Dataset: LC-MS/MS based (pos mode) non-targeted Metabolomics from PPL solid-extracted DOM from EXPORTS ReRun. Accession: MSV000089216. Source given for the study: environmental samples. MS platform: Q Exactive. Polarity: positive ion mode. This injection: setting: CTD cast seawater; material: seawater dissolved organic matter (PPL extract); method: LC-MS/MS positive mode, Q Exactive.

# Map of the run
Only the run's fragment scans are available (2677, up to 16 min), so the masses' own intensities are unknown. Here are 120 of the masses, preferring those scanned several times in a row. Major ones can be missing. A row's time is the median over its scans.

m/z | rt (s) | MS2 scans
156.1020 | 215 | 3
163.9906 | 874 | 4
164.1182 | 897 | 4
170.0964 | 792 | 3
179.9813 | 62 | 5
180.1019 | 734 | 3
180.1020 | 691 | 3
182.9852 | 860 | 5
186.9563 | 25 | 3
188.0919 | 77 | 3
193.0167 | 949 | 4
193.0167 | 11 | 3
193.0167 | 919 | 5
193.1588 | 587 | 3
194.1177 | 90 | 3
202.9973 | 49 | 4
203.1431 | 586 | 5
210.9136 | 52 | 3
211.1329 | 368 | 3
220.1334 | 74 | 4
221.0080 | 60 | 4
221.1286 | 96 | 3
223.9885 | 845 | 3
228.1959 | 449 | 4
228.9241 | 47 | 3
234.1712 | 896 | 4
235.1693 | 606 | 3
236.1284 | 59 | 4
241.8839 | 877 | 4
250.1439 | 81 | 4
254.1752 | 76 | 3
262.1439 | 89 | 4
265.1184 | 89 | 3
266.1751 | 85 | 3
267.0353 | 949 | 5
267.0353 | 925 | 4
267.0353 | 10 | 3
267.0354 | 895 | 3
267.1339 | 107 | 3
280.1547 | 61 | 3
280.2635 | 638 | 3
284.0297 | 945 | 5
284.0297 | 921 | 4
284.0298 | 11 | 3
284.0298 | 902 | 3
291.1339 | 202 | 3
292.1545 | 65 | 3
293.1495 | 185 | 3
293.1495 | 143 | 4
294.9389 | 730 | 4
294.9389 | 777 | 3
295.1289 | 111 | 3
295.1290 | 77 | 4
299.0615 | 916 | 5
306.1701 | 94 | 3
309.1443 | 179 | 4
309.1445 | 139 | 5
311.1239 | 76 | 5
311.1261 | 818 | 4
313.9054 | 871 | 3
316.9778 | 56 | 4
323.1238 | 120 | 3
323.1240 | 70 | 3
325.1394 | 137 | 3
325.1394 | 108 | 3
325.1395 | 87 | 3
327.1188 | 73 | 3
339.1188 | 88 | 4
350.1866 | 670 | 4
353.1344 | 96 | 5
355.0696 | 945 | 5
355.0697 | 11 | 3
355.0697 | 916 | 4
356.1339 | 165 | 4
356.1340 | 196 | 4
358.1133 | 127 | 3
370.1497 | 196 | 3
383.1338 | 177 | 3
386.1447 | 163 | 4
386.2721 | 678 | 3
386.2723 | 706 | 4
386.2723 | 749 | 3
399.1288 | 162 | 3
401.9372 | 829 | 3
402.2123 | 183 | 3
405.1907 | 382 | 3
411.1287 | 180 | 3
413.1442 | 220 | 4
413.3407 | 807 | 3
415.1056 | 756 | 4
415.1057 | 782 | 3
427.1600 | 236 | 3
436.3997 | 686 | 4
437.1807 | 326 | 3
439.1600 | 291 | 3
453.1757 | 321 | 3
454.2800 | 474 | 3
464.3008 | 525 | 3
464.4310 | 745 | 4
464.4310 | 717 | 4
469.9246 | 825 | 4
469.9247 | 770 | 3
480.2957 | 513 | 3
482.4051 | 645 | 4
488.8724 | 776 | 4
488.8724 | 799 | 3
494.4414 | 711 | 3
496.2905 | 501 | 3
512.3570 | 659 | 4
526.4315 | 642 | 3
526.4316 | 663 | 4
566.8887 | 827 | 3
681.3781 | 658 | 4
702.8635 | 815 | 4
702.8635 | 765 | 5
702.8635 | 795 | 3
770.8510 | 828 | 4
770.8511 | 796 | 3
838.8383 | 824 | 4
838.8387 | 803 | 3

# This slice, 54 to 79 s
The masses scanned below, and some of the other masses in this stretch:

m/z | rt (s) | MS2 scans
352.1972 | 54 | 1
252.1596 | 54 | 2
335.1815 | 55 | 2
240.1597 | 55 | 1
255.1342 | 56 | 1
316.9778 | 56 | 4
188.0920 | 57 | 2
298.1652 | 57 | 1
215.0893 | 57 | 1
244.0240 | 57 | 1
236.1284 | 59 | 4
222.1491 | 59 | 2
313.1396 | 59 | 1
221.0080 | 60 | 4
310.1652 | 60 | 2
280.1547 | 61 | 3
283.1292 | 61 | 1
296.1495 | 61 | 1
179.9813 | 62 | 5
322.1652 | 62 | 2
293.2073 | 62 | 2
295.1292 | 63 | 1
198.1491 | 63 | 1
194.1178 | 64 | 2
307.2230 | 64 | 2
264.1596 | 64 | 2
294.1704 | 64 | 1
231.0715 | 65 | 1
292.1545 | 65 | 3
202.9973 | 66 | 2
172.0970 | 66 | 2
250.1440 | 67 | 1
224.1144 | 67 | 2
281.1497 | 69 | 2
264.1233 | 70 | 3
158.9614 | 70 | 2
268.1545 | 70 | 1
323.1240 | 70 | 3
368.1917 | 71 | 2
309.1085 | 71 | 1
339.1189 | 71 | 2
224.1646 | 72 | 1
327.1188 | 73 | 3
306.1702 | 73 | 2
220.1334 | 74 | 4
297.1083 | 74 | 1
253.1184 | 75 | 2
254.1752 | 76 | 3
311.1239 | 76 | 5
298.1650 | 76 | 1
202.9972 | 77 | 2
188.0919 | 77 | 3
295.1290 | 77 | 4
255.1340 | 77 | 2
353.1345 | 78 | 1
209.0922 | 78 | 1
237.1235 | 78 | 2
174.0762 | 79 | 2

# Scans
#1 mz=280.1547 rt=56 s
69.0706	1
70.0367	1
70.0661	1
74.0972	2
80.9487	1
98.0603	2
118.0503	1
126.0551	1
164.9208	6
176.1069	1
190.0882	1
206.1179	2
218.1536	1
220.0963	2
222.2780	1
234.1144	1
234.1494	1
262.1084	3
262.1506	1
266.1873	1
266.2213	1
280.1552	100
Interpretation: Ion formula C15H22NO4+; adduct and structure open. A better scan would help confirm this.

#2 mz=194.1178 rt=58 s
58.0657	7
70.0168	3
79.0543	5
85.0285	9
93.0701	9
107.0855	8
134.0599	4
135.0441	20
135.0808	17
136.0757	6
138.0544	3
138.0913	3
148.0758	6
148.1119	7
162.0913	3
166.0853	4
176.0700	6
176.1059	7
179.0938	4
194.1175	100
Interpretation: Ion formula C11H16NO2+; adduct and structure open. (p = 0.97).
Peaks: 194.1175 C11H16NO2+ precursor | 179.0938 C10H13NO2+• | 162.0913 C10H12NO+ loss of CH4O | 148.1119 C10H14N+ loss of CH2O2 | 148.0758 C9H10NO+ loss of C2H6O | 138.0913 C8H12NO+ loss of C3H4O | 136.0757 C8H10NO+ loss of C3H6O | 135.0808 C9H11O+ loss of C2H5NO | 135.0441 C8H7O2+ loss of C3H9N | 134.0599 C8H8NO+ loss of C3H8O | 107.0855 C8H11+ loss of C3H5NO2 | 93.0701 C7H9+ | 85.0285 C4H5O2+ | 79.0543 C6H7+ | 58.0657 C3H8N+

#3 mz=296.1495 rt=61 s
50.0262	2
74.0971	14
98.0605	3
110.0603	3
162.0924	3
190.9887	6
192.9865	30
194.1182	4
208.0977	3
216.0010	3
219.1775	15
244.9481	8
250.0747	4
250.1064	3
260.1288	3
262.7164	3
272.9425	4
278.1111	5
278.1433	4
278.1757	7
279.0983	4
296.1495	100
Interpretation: Tentative composition C15H22NO5+. This ion alone may not settle the call.

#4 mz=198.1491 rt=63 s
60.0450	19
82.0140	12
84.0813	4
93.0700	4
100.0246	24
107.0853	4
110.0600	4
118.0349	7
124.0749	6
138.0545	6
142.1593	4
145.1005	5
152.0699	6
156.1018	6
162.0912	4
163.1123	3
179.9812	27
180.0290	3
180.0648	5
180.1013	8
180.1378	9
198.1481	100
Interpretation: Tentative composition C11H20NO2+. May be an in-source fragment.

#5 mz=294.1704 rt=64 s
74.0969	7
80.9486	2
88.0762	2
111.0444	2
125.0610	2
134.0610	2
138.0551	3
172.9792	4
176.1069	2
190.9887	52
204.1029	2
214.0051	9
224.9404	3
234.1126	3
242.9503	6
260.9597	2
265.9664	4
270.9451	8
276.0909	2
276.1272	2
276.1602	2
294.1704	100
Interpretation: By mass alone: 138.0551 C7H8NO2+, 74.0969 C4H12N+.

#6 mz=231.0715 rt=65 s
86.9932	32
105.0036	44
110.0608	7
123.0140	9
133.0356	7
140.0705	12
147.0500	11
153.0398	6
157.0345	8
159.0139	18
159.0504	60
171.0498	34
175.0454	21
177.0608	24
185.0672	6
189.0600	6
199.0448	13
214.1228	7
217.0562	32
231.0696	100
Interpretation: Neutral losses: CH4O to 199.0448, C2H4O2 to 171.0498.

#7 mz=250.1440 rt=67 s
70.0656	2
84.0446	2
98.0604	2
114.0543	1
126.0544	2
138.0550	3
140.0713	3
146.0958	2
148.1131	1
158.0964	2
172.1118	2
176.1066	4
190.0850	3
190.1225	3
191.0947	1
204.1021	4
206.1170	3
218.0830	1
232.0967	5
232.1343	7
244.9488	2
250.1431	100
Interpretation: Ion formula C14H20NO3+; adduct and structure open. (p = 0.97).
Peaks: 250.1431 C14H20NO3+ precursor | 232.1343 C14H18NO2+ loss of H2O | 204.1021 C12H14NO2+ loss of C2H6O | 191.0947 C11H13NO2+• | 190.1225 C12H16NO+ loss of C2H4O2 | 176.1066 C11H14NO+ loss of C3H6O2 | 172.1118 C12H14N+ loss of C2H6O3 | 158.0964 C11H12N+ loss of C3H8O3 | 148.1131 C10H14N+ | 140.0713 C7H10NO2+ | 138.0550 C7H8NO2+ | 126.0544 C6H8NO2+ | 114.0543 C5H8NO2+ | 98.0604 C5H8NO+ | 84.0446 C4H6NO+ | 70.0656 C4H8N+

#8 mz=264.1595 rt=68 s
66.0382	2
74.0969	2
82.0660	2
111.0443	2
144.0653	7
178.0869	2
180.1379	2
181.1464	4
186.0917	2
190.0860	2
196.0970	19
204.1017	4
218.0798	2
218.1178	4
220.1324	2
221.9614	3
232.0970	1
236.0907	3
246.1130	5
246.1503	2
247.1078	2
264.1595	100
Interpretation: Tentative composition C15H22NO3+. (p = 0.80).
Peaks: 264.1595 C15H22NO3+ precursor | 246.1503 C15H20NO2+ loss of H2O | 218.1178 C13H16NO2+ loss of C2H6O | 204.1017 C12H14NO2+ loss of C3H8O | 196.0970 C10H14NO3+ loss of C5H8 | 190.0860 C11H12NO2+ loss of C4H10O | 186.0917 C12H12NO+ | 180.1379 C11H18NO+ loss of C4H4O2 | 178.0869 C10H12NO2+ loss of C5H10O | 144.0653 C6H10NO3+ | 111.0443 C6H7O2+ | 82.0660 C5H8N+ | 74.0969 C4H12N+

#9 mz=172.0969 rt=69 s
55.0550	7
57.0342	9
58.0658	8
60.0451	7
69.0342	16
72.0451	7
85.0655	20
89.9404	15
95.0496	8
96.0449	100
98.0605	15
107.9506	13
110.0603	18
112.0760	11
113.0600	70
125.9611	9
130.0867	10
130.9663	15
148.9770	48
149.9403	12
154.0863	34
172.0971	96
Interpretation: Ion formula C8H14NO3+; adduct and structure open. (p = 0.99).
Peaks: 172.0971 C8H14NO3+ precursor | 154.0863 C8H12NO2+ loss of H2O | 130.0867 C6H12NO2+ loss of C2H2O | 113.0600 C6H9O2+ loss of C2H5NO | 112.0760 C6H10NO+ loss of C2H4O2 | 110.0603 C6H8NO+ loss of C2H6O2 | 98.0605 C5H8NO+ loss of C3H6O2 | 96.0449 C5H6NO+ loss of C3H8O2 | 95.0496 C6H7O+ loss of C2H7NO2 | 85.0655 C5H9O+ loss of C3H5NO2 | 72.0451 C3H6NO+ | 69.0342 C4H5O+ | 60.0451 C2H6NO+ | 58.0658 C3H8N+ | 57.0342 C3H5O+ | 55.0550 C4H7+

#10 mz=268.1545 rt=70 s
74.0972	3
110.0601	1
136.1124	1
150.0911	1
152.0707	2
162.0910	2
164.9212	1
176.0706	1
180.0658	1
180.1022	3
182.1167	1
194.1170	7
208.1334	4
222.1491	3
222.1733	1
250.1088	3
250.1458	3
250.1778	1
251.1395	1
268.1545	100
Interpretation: C14H22NO4+; most likely C14H21NO4 as [M+H]+. No structure assigned. (p = 0.72).
Peaks: 268.1545 C14H22NO4+ precursor | 222.1491 C13H20NO2+ loss of CH2O2 | 208.1334 C12H18NO2+ loss of C2H4O2 | 180.1022 C10H14NO2+ loss of C4H8O2 | 180.0658 C9H10NO3+ loss of C5H12O | 162.0910 C10H12NO+ | 152.0707 C8H10NO2+ | 150.0911 C9H12NO+ | 136.1124 C9H14N+ | 110.0601 C6H8NO+ | 74.0972 C4H12N+

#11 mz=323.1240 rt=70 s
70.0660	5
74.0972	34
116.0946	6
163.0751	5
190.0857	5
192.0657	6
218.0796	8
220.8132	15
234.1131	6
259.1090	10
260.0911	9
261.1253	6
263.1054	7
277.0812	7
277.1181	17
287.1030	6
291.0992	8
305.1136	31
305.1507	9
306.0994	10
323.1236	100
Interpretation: Ion formula C15H19N2O6+; adduct and structure open. (p = 0.96).
Peaks: 323.1236 C15H19N2O6+ precursor | 305.1136 C15H17N2O5+ loss of H2O | 291.0992 C14H15N2O5+ loss of CH4O | 287.1030 C15H15N2O4+ loss of 2 H2O | 259.1090 C14H15N2O3+ loss of CH2O2 + H2O | 234.1131 C13H16NO3+ loss of C2H3NO3 | 192.0657 C10H10NO3+ | 163.0751 C10H11O2+ | 74.0972 C4H12N+ | 70.0660 C4H8N+

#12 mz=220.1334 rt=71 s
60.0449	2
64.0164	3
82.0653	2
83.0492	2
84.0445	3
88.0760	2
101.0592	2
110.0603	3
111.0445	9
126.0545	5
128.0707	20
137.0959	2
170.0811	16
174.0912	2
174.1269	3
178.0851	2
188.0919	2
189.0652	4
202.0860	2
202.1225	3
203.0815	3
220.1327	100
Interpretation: C13H18NO2+; most likely C13H17NO2 as [M+H]+. No structure assigned. (p = 0.79).
Peaks: 220.1327 C13H18NO2+ precursor | 202.1225 C13H16NO+ loss of H2O | 174.0912 C11H12NO+ loss of C2H6O | 137.0959 C9H13O+ loss of C4H5NO | 128.0707 C6H10NO2+ loss of C7H8 | 126.0545 C6H8NO2+ loss of C7H10 | 111.0445 C6H7O2+ | 110.0603 C6H8NO+ | 101.0592 C5H9O2+ | 88.0760 C4H10NO+ | 84.0445 C4H6NO+ | 83.0492 C5H7O+ | 82.0653 C5H8N+ | 60.0449 C2H6NO+

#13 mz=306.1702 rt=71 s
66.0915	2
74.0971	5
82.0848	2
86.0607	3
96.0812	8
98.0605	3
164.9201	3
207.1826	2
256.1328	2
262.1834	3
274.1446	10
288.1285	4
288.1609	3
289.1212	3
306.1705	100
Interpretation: C17H24NO4+; most likely C17H23NO4 as [M+H]+. No structure assigned. (p = 0.74).
Peaks: 306.1705 C17H24NO4+ precursor | 288.1609 C17H22NO3+ loss of H2O | 274.1446 C16H20NO3+ loss of CH4O | 98.0605 C5H8NO+ | 96.0812 C6H10N+ | 86.0607 C4H8NO+ | 74.0971 C4H12N+
Chance of each structure for C17H23NO4 [M+H]+: COC1CC=C2CCN3CCCC4(O)COC(=O)C=C4C23C1 15% | COC1CC=C2CCN3CCCC4(CO)OC(=O)C=C4C23C1 7% | other 78%

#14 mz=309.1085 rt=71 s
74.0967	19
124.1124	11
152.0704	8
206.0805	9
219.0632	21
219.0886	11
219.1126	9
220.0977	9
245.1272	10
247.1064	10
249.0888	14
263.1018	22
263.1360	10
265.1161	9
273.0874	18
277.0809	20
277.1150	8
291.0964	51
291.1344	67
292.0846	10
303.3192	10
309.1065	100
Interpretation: Ion formula C14H17N2O6+; adduct and structure open. A better scan would help confirm this.

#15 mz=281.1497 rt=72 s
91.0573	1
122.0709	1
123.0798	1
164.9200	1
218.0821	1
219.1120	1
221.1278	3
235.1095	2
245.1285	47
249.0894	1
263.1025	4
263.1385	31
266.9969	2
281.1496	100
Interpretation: Ion formula C14H21N2O4+; adduct and structure open. (p = 0.99).
Peaks: 281.1496 C14H21N2O4+ precursor | 245.1285 C14H17N2O2+ loss of 2 H2O
Chance of each structure for C14H20N2O4 [M+H]+: NCCCC(NC(Cc1ccccc1)C(=O)O)C(=O)O 16% | 2,5-bis(propylamino)terephthalic acid, CCCNc1cc(C(=O)O)c(NCCC)cc1C(=O)O 9% | other 75%

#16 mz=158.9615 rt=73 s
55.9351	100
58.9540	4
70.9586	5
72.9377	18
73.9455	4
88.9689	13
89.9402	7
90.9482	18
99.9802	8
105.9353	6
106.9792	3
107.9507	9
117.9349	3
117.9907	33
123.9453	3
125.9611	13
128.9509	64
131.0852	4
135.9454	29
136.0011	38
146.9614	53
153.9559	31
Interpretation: Reads as salt cluster ion. (p = 0.80)

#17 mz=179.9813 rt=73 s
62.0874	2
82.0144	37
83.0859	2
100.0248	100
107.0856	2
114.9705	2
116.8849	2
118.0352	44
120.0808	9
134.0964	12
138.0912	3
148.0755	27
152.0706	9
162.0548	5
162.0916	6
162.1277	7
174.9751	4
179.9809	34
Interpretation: Neutral losses: SO3 to 100.0248.

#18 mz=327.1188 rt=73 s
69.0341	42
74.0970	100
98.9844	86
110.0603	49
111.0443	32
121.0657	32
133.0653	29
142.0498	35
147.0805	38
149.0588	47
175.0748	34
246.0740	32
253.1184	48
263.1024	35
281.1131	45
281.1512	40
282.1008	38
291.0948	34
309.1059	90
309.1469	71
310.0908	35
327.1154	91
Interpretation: C14H19N2O7+; most likely C14H18N2O7 as [M+H]+. No structure assigned. (p = 0.76).
Peaks: 281.1131 C13H17N2O5+ loss of CH2O2 | 253.1184 C12H17N2O4+ loss of C2H2O3 | 246.0740 C10H14O7+• | 147.0805 C10H11O+ | 142.0498 C6H8NO3+ | 133.0653 C9H9O+ | 121.0657 C8H9O+ | 111.0443 C6H7O2+ | 110.0603 C6H8NO+ | 74.0970 C4H12N+ | 69.0341 C4H5O+
Chance of each structure for C14H18N2O7 [M+H]+: Humilixanthin, O=C(O)C1=CC(=CC=NC(CCCO)C(=O)O)CC(C(=O)O)N1 35% | other 65%

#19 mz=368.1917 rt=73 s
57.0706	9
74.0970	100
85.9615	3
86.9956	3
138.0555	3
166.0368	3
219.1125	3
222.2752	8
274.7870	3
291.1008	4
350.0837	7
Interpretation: Formula candidates: C15H30NO9+ 0.43. By mass alone: 74.0970 C4H12N+.

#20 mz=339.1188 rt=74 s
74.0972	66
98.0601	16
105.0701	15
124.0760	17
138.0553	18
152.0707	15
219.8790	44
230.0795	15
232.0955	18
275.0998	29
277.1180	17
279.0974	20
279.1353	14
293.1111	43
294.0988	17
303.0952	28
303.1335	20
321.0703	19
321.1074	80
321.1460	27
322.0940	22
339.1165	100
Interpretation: C15H19N2O7+; most likely C15H18N2O7 as [M+H]+. No structure assigned. (p = 0.81).
Peaks: 339.1165 C15H19N2O7+ precursor | 322.0940 C15H16NO7+ loss of NH3 | 294.0988 C14H16NO6+ loss of CH3NO | 279.0974 C13H15N2O5+ loss of C2H4O2 | 275.0998 C11H17NO7+• | 230.0795 C10H14O6+• | 152.0707 C8H10NO2+ | 138.0553 C7H8NO2+ | 124.0760 C7H10NO+ | 105.0701 C8H9+ | 98.0601 C5H8NO+ | 74.0972 C4H12N+
Chance of each structure for C15H18N2O7 [M+H]+: COc1cc(N2C(=O)NC(CCC(=O)O)C2=O)cc(OC)c1OC 20% | other 80%

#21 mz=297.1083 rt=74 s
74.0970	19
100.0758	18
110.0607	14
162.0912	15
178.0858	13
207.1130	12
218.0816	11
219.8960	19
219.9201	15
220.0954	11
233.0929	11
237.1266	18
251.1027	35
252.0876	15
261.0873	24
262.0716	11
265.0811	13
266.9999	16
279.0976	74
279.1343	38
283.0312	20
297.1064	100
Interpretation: C13H17N2O6+; most likely C13H16N2O6 as [M+H]+. No structure assigned. (p = 0.84).
Peaks: 297.1064 C13H17N2O6+ precursor | 279.0976 C13H15N2O5+ loss of H2O | 262.0716 C13H12NO5+ loss of H2O + NH3 | 261.0873 C13H13N2O4+ loss of 2 H2O | 252.0876 C12H14NO5+ loss of CH3NO | 251.1027 C12H15N2O4+ loss of CH2O2 | 233.0929 C12H13N2O3+ loss of CH2O2 + H2O | 218.0816 C12H12NO3+ loss of CH5NO3 | 207.1130 C11H15N2O2+ loss of C2H2O4 | 178.0858 C10H12NO2+ | 162.0912 C10H12NO+ | 110.0607 C6H8NO+ | 100.0758 C5H10NO+ | 74.0970 C4H12N+
Chance of each structure for C13H16N2O6 [M+H]+: Cc1ncc(CO)c(C=NC(CCC(=O)O)C(=O)O)c1O 20% | other 80%

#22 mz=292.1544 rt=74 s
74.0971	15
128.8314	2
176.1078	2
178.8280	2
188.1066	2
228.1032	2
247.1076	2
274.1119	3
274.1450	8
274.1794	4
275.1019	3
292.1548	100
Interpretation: Ion formula C16H22NO4+; adduct and structure open. (p = 0.97).
Peaks: 292.1548 C16H22NO4+ precursor | 274.1450 C16H20NO3+ loss of H2O | 228.1032 C14H14NO2+ | 188.1066 C12H14NO+ | 176.1078 C11H14NO+ | 74.0971 C4H12N+
Chance of each structure for C16H21NO4 [M+H]+: CCCCN1C(=O)CC(C(=O)O)C1c1ccc(OC)cc1 20% | CCN(CC)C(=O)c1cc(C)c2c(c1O)C(=O)OC(C)C2 5% | other 75%

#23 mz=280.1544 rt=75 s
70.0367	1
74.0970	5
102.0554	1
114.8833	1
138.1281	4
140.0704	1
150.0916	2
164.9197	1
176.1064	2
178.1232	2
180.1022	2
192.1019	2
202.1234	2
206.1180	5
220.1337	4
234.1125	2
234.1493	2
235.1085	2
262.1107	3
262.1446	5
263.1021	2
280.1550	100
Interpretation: Ion formula C15H22NO4+; adduct and structure open. (p = 0.99).
Peaks: 280.1550 C15H22NO4+ precursor | 262.1446 C15H20NO3+ loss of H2O | 234.1493 C14H20NO2+ loss of CH2O2 | 234.1125 C13H16NO3+ loss of C2H6O | 220.1337 C13H18NO2+ loss of C2H4O2 | 206.1180 C12H16NO2+ loss of C3H6O2 | 202.1234 C13H16NO+ loss of C2H6O3 | 192.1019 C11H14NO2+ loss of C4H8O2 | 180.1022 C10H14NO2+ | 178.1232 C11H16NO+ | 150.0916 C9H12NO+ | 140.0704 C7H10NO2+ | 138.1281 C9H16N+ | 102.0554 C4H8NO2+ | 74.0970 C4H12N+

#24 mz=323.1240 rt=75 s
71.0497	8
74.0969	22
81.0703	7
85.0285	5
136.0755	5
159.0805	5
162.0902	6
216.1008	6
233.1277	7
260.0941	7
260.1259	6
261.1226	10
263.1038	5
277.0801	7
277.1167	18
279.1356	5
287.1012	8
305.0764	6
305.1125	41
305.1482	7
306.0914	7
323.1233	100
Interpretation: Tentative composition C15H19N2O6+. A better scan would help confirm this.

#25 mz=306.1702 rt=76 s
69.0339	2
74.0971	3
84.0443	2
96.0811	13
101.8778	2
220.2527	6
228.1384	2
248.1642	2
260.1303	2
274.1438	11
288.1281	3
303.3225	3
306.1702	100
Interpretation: Tentative composition C17H24NO4+. (p = 0.64).
Peaks: 306.1702 C17H24NO4+ precursor | 274.1438 C16H20NO3+ loss of CH4O | 228.1384 C15H18NO+ loss of C2H6O3 | 96.0811 C6H10N+ | 84.0443 C4H6NO+ | 74.0971 C4H12N+ | 69.0339 C4H5O+

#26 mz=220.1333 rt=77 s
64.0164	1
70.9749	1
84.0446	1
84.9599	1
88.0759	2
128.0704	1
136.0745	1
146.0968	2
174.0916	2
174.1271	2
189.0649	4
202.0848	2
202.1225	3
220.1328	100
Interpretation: Tentative composition C13H18NO2+.

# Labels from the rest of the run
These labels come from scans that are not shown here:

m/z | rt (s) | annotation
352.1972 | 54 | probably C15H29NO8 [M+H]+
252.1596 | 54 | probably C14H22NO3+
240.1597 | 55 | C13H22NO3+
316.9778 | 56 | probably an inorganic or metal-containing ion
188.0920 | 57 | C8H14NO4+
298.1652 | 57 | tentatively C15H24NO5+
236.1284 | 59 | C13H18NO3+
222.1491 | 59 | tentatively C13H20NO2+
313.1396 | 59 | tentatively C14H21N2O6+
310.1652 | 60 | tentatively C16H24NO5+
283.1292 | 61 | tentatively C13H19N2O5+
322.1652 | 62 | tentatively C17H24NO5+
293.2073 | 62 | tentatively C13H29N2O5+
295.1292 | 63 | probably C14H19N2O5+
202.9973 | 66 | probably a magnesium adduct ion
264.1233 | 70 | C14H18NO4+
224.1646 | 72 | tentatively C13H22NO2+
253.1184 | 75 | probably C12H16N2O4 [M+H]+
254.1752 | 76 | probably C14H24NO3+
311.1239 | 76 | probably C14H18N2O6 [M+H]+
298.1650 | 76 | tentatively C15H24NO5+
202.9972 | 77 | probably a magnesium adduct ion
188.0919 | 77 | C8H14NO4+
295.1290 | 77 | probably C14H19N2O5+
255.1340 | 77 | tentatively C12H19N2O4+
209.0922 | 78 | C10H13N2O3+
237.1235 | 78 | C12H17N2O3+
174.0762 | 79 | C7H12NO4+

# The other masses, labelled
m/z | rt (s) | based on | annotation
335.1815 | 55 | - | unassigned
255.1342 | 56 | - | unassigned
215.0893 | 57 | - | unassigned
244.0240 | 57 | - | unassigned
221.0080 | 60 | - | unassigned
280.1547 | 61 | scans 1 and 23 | probably C15H22NO4+
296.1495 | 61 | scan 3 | tentatively C15H22NO5+
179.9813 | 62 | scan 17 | unassigned
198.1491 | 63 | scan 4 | tentatively C11H20NO2+
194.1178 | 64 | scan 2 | C11H16NO2+
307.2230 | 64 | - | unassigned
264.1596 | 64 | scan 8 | tentatively C15H22NO3+
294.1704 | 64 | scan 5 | unassigned
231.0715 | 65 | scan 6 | unassigned
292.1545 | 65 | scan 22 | C16H22NO4+
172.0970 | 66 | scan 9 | C8H14NO3+
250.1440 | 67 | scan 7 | C14H20NO3+
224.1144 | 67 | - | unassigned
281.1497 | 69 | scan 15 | C14H21N2O4+
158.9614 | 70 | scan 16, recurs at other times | probably a salt cluster ion (perhaps background, or a peak's tail)
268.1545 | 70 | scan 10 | probably C14H21NO4 [M+H]+
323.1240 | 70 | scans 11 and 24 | C15H19N2O6+
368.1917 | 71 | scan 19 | unassigned
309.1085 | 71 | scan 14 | probably C14H17N2O6+
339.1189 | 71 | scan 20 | probably C15H18N2O7 [M+H]+
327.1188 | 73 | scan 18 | probably C14H18N2O7 [M+H]+
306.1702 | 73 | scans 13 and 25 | probably C17H23NO4 [M+H]+
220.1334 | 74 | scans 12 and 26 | probably C13H17NO2 [M+H]+
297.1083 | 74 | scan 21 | probably C13H16N2O6 [M+H]+
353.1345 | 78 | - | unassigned